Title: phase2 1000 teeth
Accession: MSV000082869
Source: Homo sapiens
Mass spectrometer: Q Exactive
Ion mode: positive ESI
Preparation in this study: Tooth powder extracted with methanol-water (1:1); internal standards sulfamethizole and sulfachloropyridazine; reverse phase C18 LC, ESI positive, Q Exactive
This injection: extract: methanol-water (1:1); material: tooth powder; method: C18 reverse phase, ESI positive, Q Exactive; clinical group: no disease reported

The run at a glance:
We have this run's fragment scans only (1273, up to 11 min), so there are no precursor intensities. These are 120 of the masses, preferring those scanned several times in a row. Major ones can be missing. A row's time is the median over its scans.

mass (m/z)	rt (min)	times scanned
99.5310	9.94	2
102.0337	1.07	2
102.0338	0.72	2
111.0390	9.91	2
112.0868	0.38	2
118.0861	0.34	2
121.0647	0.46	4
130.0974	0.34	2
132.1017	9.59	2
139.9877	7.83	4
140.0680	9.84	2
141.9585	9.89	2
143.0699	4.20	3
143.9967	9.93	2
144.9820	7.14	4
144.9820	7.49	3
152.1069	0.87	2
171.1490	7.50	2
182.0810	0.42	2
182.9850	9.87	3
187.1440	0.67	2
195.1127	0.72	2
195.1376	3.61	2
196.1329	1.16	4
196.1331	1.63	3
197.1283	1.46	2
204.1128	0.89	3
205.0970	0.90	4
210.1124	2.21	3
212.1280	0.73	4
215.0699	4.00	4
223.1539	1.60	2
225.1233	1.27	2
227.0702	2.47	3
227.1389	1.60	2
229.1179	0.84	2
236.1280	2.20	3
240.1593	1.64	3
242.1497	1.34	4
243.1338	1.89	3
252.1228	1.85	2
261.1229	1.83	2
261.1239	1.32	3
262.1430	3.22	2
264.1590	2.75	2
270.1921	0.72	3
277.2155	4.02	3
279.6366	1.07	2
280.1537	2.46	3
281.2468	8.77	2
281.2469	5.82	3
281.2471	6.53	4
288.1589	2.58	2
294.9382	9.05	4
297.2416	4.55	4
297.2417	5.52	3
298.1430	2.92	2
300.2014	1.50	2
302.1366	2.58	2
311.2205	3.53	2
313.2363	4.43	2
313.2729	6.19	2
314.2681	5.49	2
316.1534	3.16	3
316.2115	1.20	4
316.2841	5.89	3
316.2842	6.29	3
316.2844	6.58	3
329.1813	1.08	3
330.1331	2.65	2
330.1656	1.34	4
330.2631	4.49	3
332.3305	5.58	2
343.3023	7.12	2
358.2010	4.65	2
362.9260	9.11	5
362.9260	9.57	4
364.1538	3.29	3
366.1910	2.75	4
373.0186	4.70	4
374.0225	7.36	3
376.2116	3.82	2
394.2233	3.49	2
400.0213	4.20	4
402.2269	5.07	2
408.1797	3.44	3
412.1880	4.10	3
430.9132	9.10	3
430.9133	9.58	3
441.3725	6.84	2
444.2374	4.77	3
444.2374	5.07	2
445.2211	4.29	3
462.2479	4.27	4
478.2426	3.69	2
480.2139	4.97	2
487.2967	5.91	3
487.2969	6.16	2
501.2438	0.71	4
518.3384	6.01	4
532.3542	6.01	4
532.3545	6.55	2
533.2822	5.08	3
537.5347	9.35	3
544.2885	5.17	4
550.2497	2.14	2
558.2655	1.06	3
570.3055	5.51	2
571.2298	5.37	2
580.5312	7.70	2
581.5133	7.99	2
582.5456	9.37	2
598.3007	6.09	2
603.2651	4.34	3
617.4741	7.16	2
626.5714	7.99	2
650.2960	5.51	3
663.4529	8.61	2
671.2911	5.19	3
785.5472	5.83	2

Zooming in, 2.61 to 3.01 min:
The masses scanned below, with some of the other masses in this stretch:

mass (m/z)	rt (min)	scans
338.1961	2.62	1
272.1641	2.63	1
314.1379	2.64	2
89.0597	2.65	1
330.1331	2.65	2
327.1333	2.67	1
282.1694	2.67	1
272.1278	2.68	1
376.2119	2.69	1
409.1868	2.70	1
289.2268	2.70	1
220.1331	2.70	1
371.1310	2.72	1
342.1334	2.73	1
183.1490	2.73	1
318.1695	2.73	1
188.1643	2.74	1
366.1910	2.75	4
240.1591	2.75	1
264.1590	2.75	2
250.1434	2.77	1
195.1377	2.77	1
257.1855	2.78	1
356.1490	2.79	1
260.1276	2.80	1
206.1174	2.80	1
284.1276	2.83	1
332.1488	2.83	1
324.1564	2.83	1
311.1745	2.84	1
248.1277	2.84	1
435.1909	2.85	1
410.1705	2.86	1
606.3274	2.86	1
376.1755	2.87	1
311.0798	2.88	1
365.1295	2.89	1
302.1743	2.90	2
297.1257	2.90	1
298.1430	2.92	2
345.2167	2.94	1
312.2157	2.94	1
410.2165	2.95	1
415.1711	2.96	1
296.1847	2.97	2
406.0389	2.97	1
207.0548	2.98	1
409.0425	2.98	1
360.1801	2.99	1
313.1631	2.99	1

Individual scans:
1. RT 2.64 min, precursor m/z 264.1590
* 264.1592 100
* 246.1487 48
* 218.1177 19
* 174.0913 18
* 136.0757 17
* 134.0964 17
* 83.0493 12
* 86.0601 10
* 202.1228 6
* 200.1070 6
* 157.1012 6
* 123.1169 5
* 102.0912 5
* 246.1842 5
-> Likely formula C15H21NO3 ([M+H]+, ion C15H22NO3+).
Peaks:
83.0493 = C5H7O+
86.0601 = C4H8NO+
102.0912 = C5H12NO+
123.1169 = C9H15+
134.0964 = C9H12N+
136.0757 = C8H10NO+
157.1012 = C12H13+
174.0913 = C11H12NO+ (C4H10O2 lost)
200.1070 = C13H14NO+
202.1228 = C13H16NO+ (C2H6O2 lost)
218.1177 = C13H16NO2+ (C2H6O lost)
246.1487 = C15H20NO2+ (H2O lost)
264.1592 = C15H22NO3+ (precursor)

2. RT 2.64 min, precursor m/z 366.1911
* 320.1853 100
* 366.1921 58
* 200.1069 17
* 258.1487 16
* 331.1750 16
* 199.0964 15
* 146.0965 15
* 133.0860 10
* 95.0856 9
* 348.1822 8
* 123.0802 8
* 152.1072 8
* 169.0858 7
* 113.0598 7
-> Likely formula C19H27NO6 ([M+H]+, ion C19H28NO6+).
Ranked candidates for C19H27NO6 [M+H]+:
48% Harzianic acid, CCCC=CC=CC(O)=C1C(=O)C(CC(O)(C(=O)O)C(C)C)N(C)C1=O
4% CCCC=CC=CC(=O)C1C(=O)C(CC(O)(C(=O)O)C(C)C)N(C)C1=O
48% other
Peaks:
95.0856 = C7H11+
113.0598 = C6H9O2+
123.0802 = C8H11O+
133.0860 = C6H13O3+
146.0965 = C10H12N+
152.1072 = C9H14NO+
169.0858 = C9H13O3+
199.0964 = C10H15O4+
200.1069 = C13H14NO+
258.1487 = C16H20NO2+
320.1853 = C18H26NO4+ (CH2O2 lost)
366.1921 = C19H28NO6+ (precursor)

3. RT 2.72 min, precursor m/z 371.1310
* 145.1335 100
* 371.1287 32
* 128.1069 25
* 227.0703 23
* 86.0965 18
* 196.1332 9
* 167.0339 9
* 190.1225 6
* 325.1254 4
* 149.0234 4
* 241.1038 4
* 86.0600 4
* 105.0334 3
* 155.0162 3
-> By mass alone: 145.1335 C7H17N2O+, 128.1069 C7H14NO+, 86.0965 C5H12N+. Commonly read as 86.0965 (leucine or isoleucine immonium), though other structures fit.

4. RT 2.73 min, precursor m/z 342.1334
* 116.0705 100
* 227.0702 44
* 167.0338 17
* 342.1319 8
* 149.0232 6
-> Likely formula C19H19NO5 ([M+H]+, ion C19H20NO5+).
Peaks:
116.0705 = C5H10NO2+
149.0232 = C8H5O3+
167.0338 = C8H7O4+
227.0702 = C14H11O3+
342.1319 = C19H20NO5+ (precursor)

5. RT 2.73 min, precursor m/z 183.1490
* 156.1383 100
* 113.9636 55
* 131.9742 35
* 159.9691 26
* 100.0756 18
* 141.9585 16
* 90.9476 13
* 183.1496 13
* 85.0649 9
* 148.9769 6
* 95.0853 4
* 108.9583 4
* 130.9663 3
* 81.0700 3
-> Best ion formula, uncertain: C10H19N2O+. A better scan would help confirm this. Some main peaks are unassigned, so the spectrum may be mixed.

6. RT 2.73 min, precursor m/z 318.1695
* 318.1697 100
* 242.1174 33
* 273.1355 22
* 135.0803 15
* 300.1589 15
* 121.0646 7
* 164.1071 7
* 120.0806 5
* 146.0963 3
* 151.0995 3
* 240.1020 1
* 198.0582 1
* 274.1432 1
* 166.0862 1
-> Ion formula C18H24NO4+; adduct and structure open.
Peaks:
120.0806 = C8H10N+
121.0646 = C8H9O+
135.0803 = C9H11O+
146.0963 = C10H12N+
164.1071 = C10H14NO+
242.1174 = C15H16NO2+ (C3H8O2 lost)
273.1355 = C16H19NO3+•
300.1589 = C18H22NO3+ (H2O lost)
318.1697 = C18H24NO4+ (precursor)

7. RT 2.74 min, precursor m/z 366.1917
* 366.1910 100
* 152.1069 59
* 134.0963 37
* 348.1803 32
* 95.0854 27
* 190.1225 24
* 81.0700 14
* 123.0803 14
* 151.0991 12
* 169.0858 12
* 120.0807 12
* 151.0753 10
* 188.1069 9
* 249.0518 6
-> Likely formula C19H27NO6 ([M+H]+, ion C19H28NO6+).
Peaks:
81.0700 = C6H9+
95.0854 = C7H11+
120.0807 = C8H10N+
123.0803 = C8H11O+
134.0963 = C9H12N+
151.0753 = C9H11O2+
151.0991 = C9H13NO+•
152.1069 = C9H14NO+
169.0858 = C9H13O3+
188.1069 = C12H14NO+
190.1225 = C12H16NO+
348.1803 = C19H26NO5+ (H2O lost)
366.1910 = C19H28NO6+ (precursor)

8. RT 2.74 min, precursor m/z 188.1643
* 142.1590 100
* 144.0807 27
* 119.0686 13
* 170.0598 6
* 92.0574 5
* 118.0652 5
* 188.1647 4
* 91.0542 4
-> Likely formula C10H21NO2 ([M+H]+, ion C10H22NO2+). Likely class: Carboxylic acids and derivatives.
Ranked candidates for C10H21NO2 [M+H]+:
43% 2-Aminodecanoic acid, CCCCCCCCC(N)C(=O)O
3% 2-amino-8-methylnonanoic acid, CC(C)CCCCCC(N)C(=O)O
54% other
Peaks:
142.1590 = C9H20N+ (CH2O2 lost)
188.1647 = C10H22NO2+ (precursor)

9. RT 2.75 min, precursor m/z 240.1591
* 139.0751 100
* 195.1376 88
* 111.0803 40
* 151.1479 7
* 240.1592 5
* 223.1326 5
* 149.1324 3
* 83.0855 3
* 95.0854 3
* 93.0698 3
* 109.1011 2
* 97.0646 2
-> Ion formula C13H22NO3+; adduct and structure open.
Peaks:
111.0803 = C7H11O+
139.0751 = C8H11O2+
151.1479 = C11H19+ (C2H3NO3 lost)
195.1376 = C12H19O2+ (CH3NO lost)
223.1326 = C13H19O3+ (NH3 lost)
240.1592 = C13H22NO3+ (precursor)

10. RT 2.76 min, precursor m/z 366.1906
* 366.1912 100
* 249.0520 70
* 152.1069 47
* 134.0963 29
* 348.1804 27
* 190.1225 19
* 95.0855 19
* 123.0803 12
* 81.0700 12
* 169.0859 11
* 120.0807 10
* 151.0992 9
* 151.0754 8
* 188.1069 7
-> Likely formula C19H27NO6 ([M+H]+, ion C19H28NO6+).
Peaks:
81.0700 = C6H9+
95.0855 = C7H11+
120.0807 = C8H10N+
123.0803 = C8H11O+
134.0963 = C9H12N+
151.0754 = C9H11O2+
151.0992 = C9H13NO+•
152.1069 = C9H14NO+
169.0859 = C9H13O3+
188.1069 = C12H14NO+
190.1225 = C12H16NO+
348.1804 = C19H26NO5+ (H2O lost)
366.1912 = C19H28NO6+ (precursor)

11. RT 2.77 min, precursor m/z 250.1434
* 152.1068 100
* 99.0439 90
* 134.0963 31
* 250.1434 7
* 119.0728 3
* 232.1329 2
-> Ion formula C14H20NO3+; adduct and structure open.
Peaks:
99.0439 = C5H7O2+
134.0963 = C9H12N+
152.1068 = C9H14NO+ (C5H6O2 lost)
250.1434 = C14H20NO3+ (precursor)

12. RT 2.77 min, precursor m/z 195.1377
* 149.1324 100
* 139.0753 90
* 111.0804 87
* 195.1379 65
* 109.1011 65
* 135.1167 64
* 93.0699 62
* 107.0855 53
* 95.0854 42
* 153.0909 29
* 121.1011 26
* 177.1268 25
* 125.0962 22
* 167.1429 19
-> Ion formula C12H19O2+; adduct and structure open.
Peaks:
93.0699 = C7H9+
95.0854 = C7H11+
107.0855 = C8H11+ (C4H8O2 lost)
109.1011 = C8H13+ (C4H6O2 lost)
111.0804 = C7H11O+ (C5H8O lost)
121.1011 = C9H13+ (C3H6O2 lost)
125.0962 = C8H13O+ (C4H6O lost)
135.1167 = C10H15+ (C2H4O2 lost)
139.0753 = C8H11O2+ (C4H8 lost)
149.1324 = C11H17+ (CH2O2 lost)
153.0909 = C9H13O2+ (C3H6 lost)
167.1429 = C11H19O+ (CO lost)
177.1268 = C12H17O+ (H2O lost)
195.1379 = C12H19O2+ (precursor)

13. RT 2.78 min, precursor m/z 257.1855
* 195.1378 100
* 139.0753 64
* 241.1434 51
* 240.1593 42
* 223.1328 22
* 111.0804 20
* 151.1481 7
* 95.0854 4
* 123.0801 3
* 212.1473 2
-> Likely formula C13H21NO3 ([M+NH4]+, ion C13H25N2O3+).
Peaks:
111.0804 = C7H11O+
139.0753 = C8H11O2+
151.1481 = C11H19+
195.1378 = C12H19O2+ (CH6N2O lost)
240.1593 = C13H22NO3+ (NH3 lost)

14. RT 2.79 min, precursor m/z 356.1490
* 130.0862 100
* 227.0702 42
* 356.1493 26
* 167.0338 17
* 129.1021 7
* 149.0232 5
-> Best ion formula, uncertain: C20H22NO5+.
Peaks:
130.0862 = C6H12NO2+
149.0232 = C8H5O3+
167.0338 = C8H7O4+
227.0702 = C14H11O3+
356.1493 = C20H22NO5+ (precursor)

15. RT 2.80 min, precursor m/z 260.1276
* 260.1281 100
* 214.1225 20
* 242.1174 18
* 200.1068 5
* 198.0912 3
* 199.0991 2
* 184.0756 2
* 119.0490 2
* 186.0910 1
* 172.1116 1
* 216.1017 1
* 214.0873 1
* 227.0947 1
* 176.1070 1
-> Likely formula C15H17NO3 ([M+H]+, ion C15H18NO3+).
Peaks:
119.0490 = C8H7O+
172.1116 = C12H14N+ (C3H4O3 lost)
184.0756 = C12H10NO+ (C3H8O2 lost)
186.0910 = C12H12NO+ (C3H6O2 lost)
198.0912 = C13H12NO+ (C2H6O2 lost)
199.0991 = C13H13NO+•
200.1068 = C13H14NO+ (C2H4O2 lost)
214.1225 = C14H16NO+ (CH2O2 lost)
216.1017 = C13H14NO2+ (C2H4O lost)
242.1174 = C15H16NO2+ (H2O lost)
260.1281 = C15H18NO3+ (precursor)

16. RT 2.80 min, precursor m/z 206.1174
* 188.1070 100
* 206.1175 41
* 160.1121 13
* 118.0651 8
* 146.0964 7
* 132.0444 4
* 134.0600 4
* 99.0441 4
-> Likely formula C12H15NO2 ([M+H]+, ion C12H16NO2+).
Peaks:
118.0651 = C8H8N+ (C4H8O2 lost)
132.0444 = C8H6NO+ (C4H10O lost)
146.0964 = C10H12N+ (C2H4O2 lost)
160.1121 = C11H14N+ (CH2O2 lost)
188.1070 = C12H14NO+ (H2O lost)
206.1175 = C12H16NO2+ (precursor)

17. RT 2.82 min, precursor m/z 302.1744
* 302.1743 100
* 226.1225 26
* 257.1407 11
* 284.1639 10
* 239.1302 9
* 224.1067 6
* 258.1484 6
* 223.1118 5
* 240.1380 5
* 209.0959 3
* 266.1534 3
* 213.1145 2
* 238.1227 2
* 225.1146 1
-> Likely formula C18H23NO3 ([M+H]+, ion C18H24NO3+).
Peaks:
209.0959 = C15H13O+
223.1118 = C16H15O+
224.1067 = C15H14NO+
226.1225 = C15H16NO+ (C3H8O2 lost)
238.1227 = C16H16NO+
239.1302 = C16H17NO+•
240.1380 = C16H18NO+ (C2H6O2 lost)
257.1407 = C16H19NO2+•
258.1484 = C16H20NO2+ (C2H4O lost)
266.1534 = C18H20NO+ (2 H2O lost)
284.1639 = C18H22NO2+ (H2O lost)
302.1743 = C18H24NO3+ (precursor)

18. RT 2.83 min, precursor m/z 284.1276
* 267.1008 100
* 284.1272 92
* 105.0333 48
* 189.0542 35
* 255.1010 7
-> Ion formula C17H18NO3+; adduct and structure open.
Peaks:
105.0333 = C7H5O+
189.0542 = C11H9O3+ (C6H9N lost)
255.1010 = C16H15O3+ (CH3N lost)
267.1008 = C17H15O3+ (NH3 lost)
284.1272 = C17H18NO3+ (precursor)

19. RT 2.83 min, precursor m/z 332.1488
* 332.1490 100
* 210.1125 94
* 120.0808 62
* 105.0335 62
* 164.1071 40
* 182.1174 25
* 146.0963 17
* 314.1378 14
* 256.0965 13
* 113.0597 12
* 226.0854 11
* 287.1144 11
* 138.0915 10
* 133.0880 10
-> Likely formula C18H21NO5 ([M+H]+, ion C18H22NO5+).
Peaks:
105.0335 = C7H5O+
113.0597 = C6H9O2+
120.0808 = C8H10N+
138.0915 = C8H12NO+
146.0963 = C10H12N+
164.1071 = C10H14NO+
182.1174 = C10H16NO2+
210.1125 = C11H16NO3+
226.0854 = C14H12NO2+
256.0965 = C15H14NO3+ (C3H8O2 lost)
287.1144 = C16H17NO4+•
314.1378 = C18H20NO4+ (H2O lost)
332.1490 = C18H22NO5+ (precursor)

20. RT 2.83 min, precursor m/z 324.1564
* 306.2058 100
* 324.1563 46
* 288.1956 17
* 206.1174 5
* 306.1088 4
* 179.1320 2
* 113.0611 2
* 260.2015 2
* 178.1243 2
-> Appears at about the same time as scan 17, and together they fit one molecule, C18H23NO3, as [M+H]+ there and [M+Na]+ here. So this ion is probably C18H23NNaO3+.

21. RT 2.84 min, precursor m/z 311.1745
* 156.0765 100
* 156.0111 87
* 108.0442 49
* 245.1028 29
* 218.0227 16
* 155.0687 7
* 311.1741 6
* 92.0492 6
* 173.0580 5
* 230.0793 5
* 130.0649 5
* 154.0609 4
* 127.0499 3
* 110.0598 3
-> By mass alone: 92.0492 C6H6N+.

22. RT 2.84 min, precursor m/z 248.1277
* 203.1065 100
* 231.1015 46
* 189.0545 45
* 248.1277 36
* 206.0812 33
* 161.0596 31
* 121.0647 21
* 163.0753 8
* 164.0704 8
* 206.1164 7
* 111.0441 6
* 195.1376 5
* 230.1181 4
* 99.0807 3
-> Ion formula C14H18NO3+; adduct and structure open.
Peaks:
111.0441 = C6H7O2+
121.0647 = C8H9O+
161.0596 = C10H9O2+ (C4H9NO lost)
163.0753 = C10H11O2+ (C4H7NO lost)
164.0704 = C9H10NO2+ (C5H8O lost)
189.0545 = C11H9O3+ (C3H9N lost)
203.1065 = C13H15O2+ (CH3NO lost)
206.0812 = C11H12NO3+ (C3H6 lost)
206.1164 = C12H16NO2+ (C2H2O lost)
231.1015 = C14H15O3+ (NH3 lost)
248.1277 = C14H18NO3+ (precursor)

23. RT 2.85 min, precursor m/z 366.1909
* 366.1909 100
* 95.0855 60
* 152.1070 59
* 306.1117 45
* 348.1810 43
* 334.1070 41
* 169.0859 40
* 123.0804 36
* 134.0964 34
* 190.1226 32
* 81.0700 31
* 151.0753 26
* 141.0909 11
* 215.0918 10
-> Likely formula C19H27NO6 ([M+H]+, ion C19H28NO6+).
Peaks:
81.0700 = C6H9+
95.0855 = C7H11+
123.0804 = C8H11O+
134.0964 = C9H12N+
141.0909 = C8H13O2+
151.0753 = C9H11O2+
152.1070 = C9H14NO+
169.0859 = C9H13O3+
190.1226 = C12H16NO+
215.0918 = C10H15O5+
348.1810 = C19H26NO5+ (H2O lost)
366.1909 = C19H28NO6+ (precursor)

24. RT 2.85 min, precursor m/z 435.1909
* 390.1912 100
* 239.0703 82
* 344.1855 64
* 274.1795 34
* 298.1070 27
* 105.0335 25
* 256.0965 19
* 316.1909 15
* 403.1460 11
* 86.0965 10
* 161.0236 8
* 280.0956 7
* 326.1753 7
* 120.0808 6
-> By mass alone: 120.0808 C8H10N+, 86.0965 C5H12N+.

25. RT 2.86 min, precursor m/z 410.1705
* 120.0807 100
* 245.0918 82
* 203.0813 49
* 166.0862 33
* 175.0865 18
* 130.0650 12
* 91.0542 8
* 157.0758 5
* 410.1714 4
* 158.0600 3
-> Likely formula C22H23N3O5 ([M+H]+, ion C22H24N3O5+). Likely class: Carboxylic acids and derivatives.
Ranked candidates for C22H23N3O5 [M+H]+:
17% O=C(CC1NC(=O)C(Cc2ccccc2)NC1=O)NC(Cc1ccccc1)C(=O)O (in silico)
83% other
Peaks:
91.0542 = C7H7+
120.0807 = C8H10N+
130.0650 = C9H8N+
157.0758 = C10H9N2+
166.0862 = C9H12NO2+
175.0865 = C10H11N2O+
203.0813 = C11H11N2O2+
245.0918 = C13H13N2O3+
410.1714 = C22H24N3O5+ (precursor)

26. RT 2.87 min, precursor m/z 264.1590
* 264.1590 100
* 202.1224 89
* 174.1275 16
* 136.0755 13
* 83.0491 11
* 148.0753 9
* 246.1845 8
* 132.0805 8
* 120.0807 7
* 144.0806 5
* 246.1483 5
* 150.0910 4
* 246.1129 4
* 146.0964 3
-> Ion formula C15H22NO3+; adduct and structure open.
Peaks:
83.0491 = C5H7O+
120.0807 = C8H10N+
132.0805 = C9H10N+
136.0755 = C8H10NO+
144.0806 = C10H10N+
148.0753 = C9H10NO+
150.0910 = C9H12NO+
174.1275 = C12H16N+ (C3H6O3 lost)
202.1224 = C13H16NO+ (C2H6O2 lost)
246.1483 = C15H20NO2+ (H2O lost)
264.1590 = C15H22NO3+ (precursor)

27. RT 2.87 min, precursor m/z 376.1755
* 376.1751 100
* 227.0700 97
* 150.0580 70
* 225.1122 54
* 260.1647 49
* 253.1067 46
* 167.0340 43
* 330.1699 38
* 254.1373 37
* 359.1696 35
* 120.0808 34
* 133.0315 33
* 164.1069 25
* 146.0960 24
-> Best ion formula, uncertain: C20H26NO6+.
Peaks:
120.0808 = C8H10N+
146.0960 = C10H12N+
164.1069 = C10H14NO+
167.0340 = C8H7O4+
225.1122 = C12H17O4+
227.0700 = C14H11O3+
253.1067 = C13H17O5+
254.1373 = C13H20NO4+
260.1647 = C16H22NO2+
330.1699 = C19H24NO4+ (CH2O2 lost)
376.1751 = C20H26NO6+ (precursor)

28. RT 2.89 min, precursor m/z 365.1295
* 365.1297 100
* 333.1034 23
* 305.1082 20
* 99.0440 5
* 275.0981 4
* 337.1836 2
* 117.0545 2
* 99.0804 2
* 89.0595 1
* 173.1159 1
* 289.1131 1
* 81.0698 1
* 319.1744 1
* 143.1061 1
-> Tentative formulas, best first: C21H18FN2O3+, score 0.13. Losses from the precursor: CH4O to 333.1034, C2H4O2 to 305.1082. By mass alone: 117.0545 C5H9O3+, 99.0804 C6H11O+, 99.0440 C5H7O2+, 89.0595 C4H9O2+.

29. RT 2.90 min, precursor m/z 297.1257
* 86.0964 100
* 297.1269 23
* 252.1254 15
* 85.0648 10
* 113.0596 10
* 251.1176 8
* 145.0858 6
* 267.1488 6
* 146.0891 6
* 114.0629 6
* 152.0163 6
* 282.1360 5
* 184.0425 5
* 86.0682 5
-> Tentative formulas, best first: C14H21N2O3S+, score 0.24. By mass alone: 145.0858 C7H13O3+, 113.0596 C6H9O2+, 86.0964 C5H12N+, 85.0648 C5H9O+. Commonly read as 86.0964 (leucine or isoleucine immonium), though other structures fit.

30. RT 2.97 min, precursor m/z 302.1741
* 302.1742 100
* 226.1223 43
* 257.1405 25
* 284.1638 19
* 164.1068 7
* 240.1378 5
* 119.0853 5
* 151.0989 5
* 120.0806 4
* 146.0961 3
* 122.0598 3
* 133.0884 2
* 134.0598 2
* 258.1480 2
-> Likely formula C18H23NO3 ([M+H]+, ion C18H24NO3+).
Peaks:
119.0853 = C9H11+
120.0806 = C8H10N+
122.0598 = C7H8NO+
134.0598 = C8H8NO+
146.0961 = C10H12N+
151.0989 = C9H13NO+•
164.1068 = C10H14NO+
226.1223 = C15H16NO+ (C3H8O2 lost)
240.1378 = C16H18NO+ (C2H6O2 lost)
257.1405 = C16H19NO2+•
258.1480 = C16H20NO2+ (C2H4O lost)
284.1638 = C18H22NO2+ (H2O lost)
302.1742 = C18H24NO3+ (precursor)

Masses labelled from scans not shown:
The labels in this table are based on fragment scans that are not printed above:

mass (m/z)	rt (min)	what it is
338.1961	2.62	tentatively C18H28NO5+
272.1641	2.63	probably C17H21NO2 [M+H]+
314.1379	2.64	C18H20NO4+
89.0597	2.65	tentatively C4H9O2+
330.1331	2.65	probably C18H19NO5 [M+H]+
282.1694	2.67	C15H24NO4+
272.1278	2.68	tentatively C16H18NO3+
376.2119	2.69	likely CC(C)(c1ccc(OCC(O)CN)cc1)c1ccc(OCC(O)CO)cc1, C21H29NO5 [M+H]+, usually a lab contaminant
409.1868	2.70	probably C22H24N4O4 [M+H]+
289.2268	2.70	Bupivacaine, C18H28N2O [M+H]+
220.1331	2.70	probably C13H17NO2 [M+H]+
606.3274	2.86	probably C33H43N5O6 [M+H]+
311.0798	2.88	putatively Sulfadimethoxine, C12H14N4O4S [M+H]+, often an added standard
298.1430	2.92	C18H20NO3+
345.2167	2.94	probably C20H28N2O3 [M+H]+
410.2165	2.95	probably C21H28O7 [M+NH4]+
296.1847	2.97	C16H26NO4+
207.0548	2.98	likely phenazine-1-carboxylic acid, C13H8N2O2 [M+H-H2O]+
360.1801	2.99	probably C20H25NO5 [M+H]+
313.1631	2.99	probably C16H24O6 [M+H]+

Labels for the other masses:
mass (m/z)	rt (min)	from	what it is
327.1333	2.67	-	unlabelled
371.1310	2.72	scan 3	unlabelled
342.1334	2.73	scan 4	probably C19H19NO5 [M+H]+
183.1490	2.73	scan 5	tentatively C10H19N2O+ (the spectrum may be mixed)
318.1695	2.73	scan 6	C18H24NO4+
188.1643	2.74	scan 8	probably C10H21NO2 [M+H]+
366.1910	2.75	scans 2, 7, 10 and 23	probably C19H27NO6 [M+H]+
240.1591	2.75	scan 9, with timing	probably [M+H]+ of the molecule that gives 257.1855 (C13H21NO3)
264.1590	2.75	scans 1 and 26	probably C15H21NO3 [M+H]+
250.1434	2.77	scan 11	C14H20NO3+
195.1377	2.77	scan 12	C12H19O2+
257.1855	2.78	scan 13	probably C13H21NO3 [M+NH4]+
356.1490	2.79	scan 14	tentatively C20H22NO5+
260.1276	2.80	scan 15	probably C15H17NO3 [M+H]+
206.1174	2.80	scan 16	probably C12H15NO2 [M+H]+
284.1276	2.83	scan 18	C17H18NO3+
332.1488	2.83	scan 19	probably C18H21NO5 [M+H]+
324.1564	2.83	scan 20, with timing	probably [M+Na]+ of the molecule that gives 302.1743 (C18H23NO3)
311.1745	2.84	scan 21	unlabelled
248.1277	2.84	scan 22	C14H18NO3+
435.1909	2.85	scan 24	unlabelled
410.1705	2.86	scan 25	probably C22H23N3O5 [M+H]+
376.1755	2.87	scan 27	tentatively C20H26NO6+
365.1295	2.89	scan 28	unlabelled
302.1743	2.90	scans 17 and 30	probably C18H23NO3 [M+H]+
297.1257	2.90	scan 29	unlabelled
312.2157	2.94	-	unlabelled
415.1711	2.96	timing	probably [M+Na]+ of the molecule that gives 410.2165 (C21H28O7)
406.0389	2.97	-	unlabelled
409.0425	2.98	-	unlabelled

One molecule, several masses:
- At 2.78 min, 2 masses probably come from one molecule, C13H21NO3: 257.1855 [M+NH4]+ and 240.1591 [M+H]+.
- At 2.90 min, 2 masses probably come from one molecule, C18H23NO3: 302.1743 [M+H]+ and 324.1564 [M+Na]+.
- At 2.95 min, 2 masses probably come from one molecule, C21H28O7: 410.2165 [M+NH4]+ and 415.1711 [M+Na]+.